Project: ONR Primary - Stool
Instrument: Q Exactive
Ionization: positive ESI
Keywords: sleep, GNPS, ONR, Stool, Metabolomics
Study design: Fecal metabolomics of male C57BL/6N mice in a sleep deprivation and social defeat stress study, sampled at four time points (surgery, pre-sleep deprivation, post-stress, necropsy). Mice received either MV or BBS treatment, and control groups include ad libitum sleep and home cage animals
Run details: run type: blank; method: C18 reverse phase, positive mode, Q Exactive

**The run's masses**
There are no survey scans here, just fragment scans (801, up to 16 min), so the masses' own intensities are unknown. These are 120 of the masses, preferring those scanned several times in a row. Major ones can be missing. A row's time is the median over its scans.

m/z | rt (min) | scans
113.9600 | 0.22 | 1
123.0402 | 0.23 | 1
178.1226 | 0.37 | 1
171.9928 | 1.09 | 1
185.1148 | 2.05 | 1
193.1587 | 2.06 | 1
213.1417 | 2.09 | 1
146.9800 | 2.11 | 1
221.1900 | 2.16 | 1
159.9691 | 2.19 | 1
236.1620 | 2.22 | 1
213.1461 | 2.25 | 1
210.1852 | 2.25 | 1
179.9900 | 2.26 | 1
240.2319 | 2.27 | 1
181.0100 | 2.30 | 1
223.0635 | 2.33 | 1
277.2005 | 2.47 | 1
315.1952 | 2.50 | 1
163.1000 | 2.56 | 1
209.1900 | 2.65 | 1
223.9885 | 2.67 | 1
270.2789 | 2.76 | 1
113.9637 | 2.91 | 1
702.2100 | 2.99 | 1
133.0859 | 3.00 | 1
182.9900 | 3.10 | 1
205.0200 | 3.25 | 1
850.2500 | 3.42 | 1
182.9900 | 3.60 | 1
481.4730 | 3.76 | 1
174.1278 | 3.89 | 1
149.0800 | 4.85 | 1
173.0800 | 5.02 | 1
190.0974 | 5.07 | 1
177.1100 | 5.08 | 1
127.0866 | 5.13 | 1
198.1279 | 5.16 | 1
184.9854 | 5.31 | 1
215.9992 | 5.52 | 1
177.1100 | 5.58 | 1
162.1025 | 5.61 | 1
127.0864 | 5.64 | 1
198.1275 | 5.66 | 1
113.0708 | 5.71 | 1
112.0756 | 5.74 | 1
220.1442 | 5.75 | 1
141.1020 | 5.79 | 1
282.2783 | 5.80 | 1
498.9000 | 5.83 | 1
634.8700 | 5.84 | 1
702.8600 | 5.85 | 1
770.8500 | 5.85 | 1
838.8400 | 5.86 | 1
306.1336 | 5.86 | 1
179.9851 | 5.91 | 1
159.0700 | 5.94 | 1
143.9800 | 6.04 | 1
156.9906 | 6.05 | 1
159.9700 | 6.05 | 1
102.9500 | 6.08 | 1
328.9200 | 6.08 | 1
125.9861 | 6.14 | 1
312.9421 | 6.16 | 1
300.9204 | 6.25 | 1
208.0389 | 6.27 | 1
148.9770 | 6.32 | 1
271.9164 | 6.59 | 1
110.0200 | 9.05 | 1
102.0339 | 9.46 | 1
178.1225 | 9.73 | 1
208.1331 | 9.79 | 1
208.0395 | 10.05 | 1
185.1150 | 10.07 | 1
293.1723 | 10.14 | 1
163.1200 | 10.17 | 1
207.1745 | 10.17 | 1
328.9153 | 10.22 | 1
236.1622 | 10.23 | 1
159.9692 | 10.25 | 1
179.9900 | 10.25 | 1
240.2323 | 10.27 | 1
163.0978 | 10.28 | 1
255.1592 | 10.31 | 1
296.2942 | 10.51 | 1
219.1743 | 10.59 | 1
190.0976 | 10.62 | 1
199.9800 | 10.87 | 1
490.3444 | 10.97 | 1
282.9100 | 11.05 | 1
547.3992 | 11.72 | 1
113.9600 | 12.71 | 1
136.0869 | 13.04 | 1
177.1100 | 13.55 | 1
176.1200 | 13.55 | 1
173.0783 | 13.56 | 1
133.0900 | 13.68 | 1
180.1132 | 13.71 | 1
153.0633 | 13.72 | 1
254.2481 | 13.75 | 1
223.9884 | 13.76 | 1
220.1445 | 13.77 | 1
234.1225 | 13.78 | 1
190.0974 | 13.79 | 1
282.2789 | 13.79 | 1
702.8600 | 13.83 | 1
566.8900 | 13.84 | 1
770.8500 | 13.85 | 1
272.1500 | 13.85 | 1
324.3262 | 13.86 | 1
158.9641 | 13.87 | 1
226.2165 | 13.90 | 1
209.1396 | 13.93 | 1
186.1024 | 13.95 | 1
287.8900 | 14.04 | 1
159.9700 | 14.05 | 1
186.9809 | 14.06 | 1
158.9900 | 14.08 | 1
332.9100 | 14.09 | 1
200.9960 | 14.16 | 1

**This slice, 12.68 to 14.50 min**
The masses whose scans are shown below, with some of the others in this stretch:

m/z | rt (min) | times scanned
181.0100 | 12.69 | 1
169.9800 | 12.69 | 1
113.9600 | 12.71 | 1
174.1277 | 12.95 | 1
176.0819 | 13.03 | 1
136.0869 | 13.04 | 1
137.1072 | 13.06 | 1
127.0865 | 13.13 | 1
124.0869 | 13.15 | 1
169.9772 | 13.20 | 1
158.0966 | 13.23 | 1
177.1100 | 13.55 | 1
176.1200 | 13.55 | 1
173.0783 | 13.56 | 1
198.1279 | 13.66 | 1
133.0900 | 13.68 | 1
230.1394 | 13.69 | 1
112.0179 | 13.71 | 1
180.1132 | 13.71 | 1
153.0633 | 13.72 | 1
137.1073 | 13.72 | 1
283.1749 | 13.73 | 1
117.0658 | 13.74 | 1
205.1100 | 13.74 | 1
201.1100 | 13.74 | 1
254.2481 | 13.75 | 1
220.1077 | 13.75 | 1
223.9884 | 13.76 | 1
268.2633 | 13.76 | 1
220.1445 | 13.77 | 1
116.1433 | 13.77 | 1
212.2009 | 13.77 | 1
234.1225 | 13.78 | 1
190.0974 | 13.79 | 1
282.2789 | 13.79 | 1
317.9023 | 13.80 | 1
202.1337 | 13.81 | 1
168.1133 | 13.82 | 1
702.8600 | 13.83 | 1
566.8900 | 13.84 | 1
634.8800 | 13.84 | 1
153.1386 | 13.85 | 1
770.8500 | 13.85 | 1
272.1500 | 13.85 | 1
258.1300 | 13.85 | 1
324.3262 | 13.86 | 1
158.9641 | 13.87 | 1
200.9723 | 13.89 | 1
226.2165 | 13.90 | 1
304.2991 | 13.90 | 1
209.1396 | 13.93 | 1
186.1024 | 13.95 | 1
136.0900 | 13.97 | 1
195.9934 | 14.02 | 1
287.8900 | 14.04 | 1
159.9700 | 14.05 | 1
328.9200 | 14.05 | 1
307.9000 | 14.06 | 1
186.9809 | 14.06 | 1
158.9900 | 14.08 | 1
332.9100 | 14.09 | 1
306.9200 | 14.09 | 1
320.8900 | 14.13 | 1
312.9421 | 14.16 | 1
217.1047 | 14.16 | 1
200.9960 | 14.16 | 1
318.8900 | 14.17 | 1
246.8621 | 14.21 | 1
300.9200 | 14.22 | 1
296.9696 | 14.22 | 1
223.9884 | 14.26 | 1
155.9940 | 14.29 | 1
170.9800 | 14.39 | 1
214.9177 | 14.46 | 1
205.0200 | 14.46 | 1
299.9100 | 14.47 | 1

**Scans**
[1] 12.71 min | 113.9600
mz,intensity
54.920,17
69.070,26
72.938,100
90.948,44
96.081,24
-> Likely inorganic or metal-containing ion. Confidence 0.65.

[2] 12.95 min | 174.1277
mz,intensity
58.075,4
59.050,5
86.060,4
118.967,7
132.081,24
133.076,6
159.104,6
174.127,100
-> Ion formula C12H16N+; adduct and structure open. Confidence 0.99.
Peaks:
  132.081 C9H10N+
  159.104 C11H13N+•
  174.127 C12H16N+ precursor
Candidates, with the chance of each:
  Pentedrone, CCCC(NC)C(=O)c1ccccc1 as [M+H-H2O]+: 0.20
  1-isocyano-2,3-dimethyl-4-propan-2-ylbenzene, [C-]#[N+]c1ccc(C(C)C)c(C)c1C as [M+H]+: 0.03
  something else: 0.77

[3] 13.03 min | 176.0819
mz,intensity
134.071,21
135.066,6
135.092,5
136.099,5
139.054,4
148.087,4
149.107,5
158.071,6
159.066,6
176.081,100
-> Ion formula C9H10N3O+; adduct and structure open. A better scan would help confirm this.

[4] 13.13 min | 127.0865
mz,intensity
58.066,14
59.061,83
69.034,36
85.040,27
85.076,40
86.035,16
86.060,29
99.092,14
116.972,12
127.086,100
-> Ion formula C6H11N2O+; adduct and structure open. Confidence 1.00.
Peaks:
  58.066 C3H8N+
  59.061 C2H7N2+
  69.034 C4H5O+
  85.040 C3H5N2O+
  85.076 C4H9N2+
  86.060 C4H8NO+
  99.092 C5H11N2+
  127.086 C6H11N2O+ precursor

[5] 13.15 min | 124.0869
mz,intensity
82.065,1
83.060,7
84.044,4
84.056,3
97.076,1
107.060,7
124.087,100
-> Ion formula C6H10N3+; adduct and structure open. Confidence 1.00.
Peaks:
  82.065 C5H8N+
  83.060 C4H7N2+
  84.056 C3H6N3+
  97.076 C5H9N2+
  107.060 C6H7N2+
  124.087 C6H10N3+ precursor

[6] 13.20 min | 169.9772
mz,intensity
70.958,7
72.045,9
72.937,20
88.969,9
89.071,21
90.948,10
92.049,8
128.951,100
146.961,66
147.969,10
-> Likely inorganic or metal-containing ion. Confidence 0.80.

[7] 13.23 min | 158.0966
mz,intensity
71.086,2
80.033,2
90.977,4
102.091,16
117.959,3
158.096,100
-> No formula scored well. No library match.

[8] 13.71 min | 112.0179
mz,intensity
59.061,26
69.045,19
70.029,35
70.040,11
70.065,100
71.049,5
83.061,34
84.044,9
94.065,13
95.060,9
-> No formula scored well. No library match.

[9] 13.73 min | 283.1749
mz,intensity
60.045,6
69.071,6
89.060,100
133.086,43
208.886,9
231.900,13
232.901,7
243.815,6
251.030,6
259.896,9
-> Formula candidates: C12H27O7+, score 0.73. Top candidate: [M+H]+ of C12H26O7. Under C12H27O7+: peaks explained: 133.086 C6H13O3+, 89.060 C4H9O2+, 69.071 C5H9+. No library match.

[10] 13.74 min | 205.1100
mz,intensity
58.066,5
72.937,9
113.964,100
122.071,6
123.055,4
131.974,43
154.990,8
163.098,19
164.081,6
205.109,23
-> No formula scored well. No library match.

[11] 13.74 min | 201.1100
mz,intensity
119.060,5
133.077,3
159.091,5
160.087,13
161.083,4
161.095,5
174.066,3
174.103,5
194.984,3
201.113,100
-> No formula scored well. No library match.

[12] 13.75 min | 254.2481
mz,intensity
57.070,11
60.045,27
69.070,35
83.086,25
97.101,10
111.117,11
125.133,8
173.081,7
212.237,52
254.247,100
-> C16H32NO+; most likely C16H31NO as [M+H]+. No structure assigned. Confidence 0.79.
Peaks:
  57.070 C4H9+
  60.045 C2H6NO+
  69.070 C5H9+
  83.086 C6H11+
  97.101 C7H13+
  111.117 C8H15+
  125.133 C9H17+
  212.237 C14H30N+
  254.247 C16H32NO+ precursor

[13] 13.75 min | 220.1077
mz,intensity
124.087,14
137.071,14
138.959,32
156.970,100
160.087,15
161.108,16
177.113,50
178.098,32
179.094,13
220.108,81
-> Precursor loses C2H2O to 178.098, C2H4O2 to 160.087. No formula scored well. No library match.

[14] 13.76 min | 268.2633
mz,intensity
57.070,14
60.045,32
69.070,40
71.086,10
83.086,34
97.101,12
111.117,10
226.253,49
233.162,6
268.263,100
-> C17H34NO+; most likely C17H33NO as [M+H]+. No structure assigned. Confidence 0.77.
Peaks:
  57.070 C4H9+
  60.045 C2H6NO+
  69.070 C5H9+
  71.086 C5H11+
  83.086 C6H11+
  97.101 C7H13+
  111.117 C8H15+
  226.253 C15H32N+
  268.263 C17H34NO+ precursor
Candidates for C17H33NO [M+H]+, with the chance of each:
  N-[(E)-pentadec-2-enyl]acetamide, CCCCCCCCCCCCC=CCNC(C)=O: 0.26
  something else: 0.74

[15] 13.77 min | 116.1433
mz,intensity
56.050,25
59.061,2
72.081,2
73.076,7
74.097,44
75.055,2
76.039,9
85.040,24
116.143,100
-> C7H18N+; most likely C7H17N as [M+H]+. No structure assigned.

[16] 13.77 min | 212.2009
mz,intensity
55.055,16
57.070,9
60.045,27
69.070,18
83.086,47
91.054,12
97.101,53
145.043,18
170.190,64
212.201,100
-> Ion formula C13H26NO+; adduct and structure open. Confidence 1.00.
Peaks:
  55.055 C4H7+
  57.070 C4H9+
  60.045 C2H6NO+
  69.070 C5H9+
  83.086 C6H11+
  91.054 C7H7+
  97.101 C7H13+
  170.190 C11H24N+
  212.201 C13H26NO+ precursor

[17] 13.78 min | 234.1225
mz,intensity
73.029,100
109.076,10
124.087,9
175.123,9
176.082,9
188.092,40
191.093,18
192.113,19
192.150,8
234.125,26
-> Precursor loses C2H2O to 192.113. No formula scored well. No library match.

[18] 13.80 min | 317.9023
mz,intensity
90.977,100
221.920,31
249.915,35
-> Likely inorganic or metal-containing ion. Confidence 0.80.

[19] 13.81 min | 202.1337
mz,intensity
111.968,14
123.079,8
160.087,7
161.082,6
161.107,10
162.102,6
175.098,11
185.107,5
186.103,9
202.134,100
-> Ion formula probably C12H16N3+. Confidence 0.83.
Peaks:
  123.079 C6H9N3+•
  160.087 C9H10N3+
  161.107 C10H13N2+
  162.102 C9H12N3+
  185.107 C12H13N2+
  186.103 C11H12N3+
  202.134 C12H16N3+ precursor

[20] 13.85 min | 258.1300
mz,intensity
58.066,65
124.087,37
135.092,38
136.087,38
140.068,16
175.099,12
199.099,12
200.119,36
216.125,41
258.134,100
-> No formula scored well. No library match.

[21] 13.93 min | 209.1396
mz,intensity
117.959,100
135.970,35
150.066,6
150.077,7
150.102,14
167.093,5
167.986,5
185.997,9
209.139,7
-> Ion formula C10H17N4O+; adduct and structure open. This ion alone may not settle the call. Some main peaks are unassigned, so the spectrum may be mixed.

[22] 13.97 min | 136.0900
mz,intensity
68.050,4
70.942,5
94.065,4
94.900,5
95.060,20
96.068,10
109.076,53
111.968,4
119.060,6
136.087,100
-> No formula scored well. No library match.

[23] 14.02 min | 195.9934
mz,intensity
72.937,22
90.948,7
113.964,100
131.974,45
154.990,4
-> Likely inorganic or metal-containing ion. Confidence 0.80.

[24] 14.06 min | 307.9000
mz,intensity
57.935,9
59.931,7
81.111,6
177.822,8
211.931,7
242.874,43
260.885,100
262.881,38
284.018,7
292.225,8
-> Likely inorganic or metal-containing ion. Confidence 0.80.

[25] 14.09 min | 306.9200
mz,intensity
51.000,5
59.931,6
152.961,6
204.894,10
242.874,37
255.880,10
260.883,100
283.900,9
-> Likely inorganic or metal-containing ion. Confidence 0.80.

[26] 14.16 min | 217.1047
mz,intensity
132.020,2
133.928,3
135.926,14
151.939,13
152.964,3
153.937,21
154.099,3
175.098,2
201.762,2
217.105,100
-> Likely inorganic or metal-containing ion. Confidence 0.80.

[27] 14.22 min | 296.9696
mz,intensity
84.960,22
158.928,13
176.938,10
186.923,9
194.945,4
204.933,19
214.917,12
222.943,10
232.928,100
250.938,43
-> Likely inorganic or metal-containing ion. Confidence 0.80.

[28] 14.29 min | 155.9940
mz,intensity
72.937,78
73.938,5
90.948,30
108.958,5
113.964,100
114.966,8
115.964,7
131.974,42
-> Likely inorganic or metal-containing ion. Confidence 0.80.

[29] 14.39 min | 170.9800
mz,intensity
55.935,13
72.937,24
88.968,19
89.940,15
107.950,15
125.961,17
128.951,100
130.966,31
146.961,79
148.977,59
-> Likely inorganic or metal-containing ion. Confidence 0.80.

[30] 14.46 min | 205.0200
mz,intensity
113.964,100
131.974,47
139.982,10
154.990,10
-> Likely inorganic or metal-containing ion. Confidence 0.80.

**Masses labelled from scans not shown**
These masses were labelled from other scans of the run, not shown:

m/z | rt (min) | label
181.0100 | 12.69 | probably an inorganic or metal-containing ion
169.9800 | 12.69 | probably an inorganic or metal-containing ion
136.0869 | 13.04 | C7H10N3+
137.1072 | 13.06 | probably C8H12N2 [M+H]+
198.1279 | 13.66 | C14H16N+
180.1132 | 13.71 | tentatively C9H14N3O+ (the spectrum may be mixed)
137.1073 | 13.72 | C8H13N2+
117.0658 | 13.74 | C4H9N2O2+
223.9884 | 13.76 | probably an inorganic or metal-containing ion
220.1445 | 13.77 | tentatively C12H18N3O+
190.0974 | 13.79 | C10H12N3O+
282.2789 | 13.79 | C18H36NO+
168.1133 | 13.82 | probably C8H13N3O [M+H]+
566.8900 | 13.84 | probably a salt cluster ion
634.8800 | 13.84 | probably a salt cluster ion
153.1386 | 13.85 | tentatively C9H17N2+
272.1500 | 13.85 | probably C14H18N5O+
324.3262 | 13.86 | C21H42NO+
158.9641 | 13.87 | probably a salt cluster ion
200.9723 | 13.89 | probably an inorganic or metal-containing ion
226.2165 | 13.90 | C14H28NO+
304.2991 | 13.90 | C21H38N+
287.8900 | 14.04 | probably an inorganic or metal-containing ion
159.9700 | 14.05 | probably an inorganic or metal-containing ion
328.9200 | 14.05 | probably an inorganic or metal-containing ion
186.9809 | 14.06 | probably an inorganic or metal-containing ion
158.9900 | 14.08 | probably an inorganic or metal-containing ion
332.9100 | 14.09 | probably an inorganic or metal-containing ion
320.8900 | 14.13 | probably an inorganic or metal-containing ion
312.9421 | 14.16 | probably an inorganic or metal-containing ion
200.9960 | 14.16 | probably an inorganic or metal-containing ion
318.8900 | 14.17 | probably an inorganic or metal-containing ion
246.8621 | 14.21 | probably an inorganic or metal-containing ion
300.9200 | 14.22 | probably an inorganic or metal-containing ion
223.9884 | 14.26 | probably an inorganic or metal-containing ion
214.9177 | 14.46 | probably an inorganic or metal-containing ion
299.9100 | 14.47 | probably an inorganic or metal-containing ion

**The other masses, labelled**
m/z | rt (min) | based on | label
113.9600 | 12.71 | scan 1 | probably an inorganic or metal-containing ion
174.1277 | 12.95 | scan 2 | C12H16N+
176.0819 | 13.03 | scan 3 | probably C9H10N3O+
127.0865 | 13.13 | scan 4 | C6H11N2O+
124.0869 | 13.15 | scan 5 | C6H10N3+
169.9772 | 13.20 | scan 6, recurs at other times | probably an inorganic or metal-containing ion (perhaps background, or a peak's tail)
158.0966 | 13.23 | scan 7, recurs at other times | unknown (perhaps background, or a peak's tail)
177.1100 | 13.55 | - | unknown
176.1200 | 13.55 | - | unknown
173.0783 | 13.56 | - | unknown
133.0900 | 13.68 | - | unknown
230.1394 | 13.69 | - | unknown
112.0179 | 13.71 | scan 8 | unknown
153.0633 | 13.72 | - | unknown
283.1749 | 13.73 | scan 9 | unknown
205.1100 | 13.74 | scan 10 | unknown
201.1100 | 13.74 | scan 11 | unknown
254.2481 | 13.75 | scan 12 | probably C16H31NO [M+H]+
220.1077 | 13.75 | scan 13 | unknown
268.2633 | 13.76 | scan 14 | probably C17H33NO [M+H]+
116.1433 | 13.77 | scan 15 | probably C7H17N [M+H]+
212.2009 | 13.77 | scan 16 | C13H26NO+
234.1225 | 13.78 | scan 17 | unknown
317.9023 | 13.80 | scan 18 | probably an inorganic or metal-containing ion
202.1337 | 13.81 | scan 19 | tentatively C12H16N3+
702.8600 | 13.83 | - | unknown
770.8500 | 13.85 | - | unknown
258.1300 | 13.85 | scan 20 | unknown
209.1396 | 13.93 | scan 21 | probably C10H17N4O+ (the spectrum may be mixed)
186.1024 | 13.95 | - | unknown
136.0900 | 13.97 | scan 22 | unknown
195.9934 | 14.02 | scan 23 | probably an inorganic or metal-containing ion
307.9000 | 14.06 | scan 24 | probably an inorganic or metal-containing ion
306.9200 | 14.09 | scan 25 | probably an inorganic or metal-containing ion
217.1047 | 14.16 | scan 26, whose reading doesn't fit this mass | unknown
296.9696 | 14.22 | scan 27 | probably an inorganic or metal-containing ion
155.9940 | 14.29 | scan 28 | probably an inorganic or metal-containing ion
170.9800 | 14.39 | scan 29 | probably an inorganic or metal-containing ion
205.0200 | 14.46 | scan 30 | probably an inorganic or metal-containing ion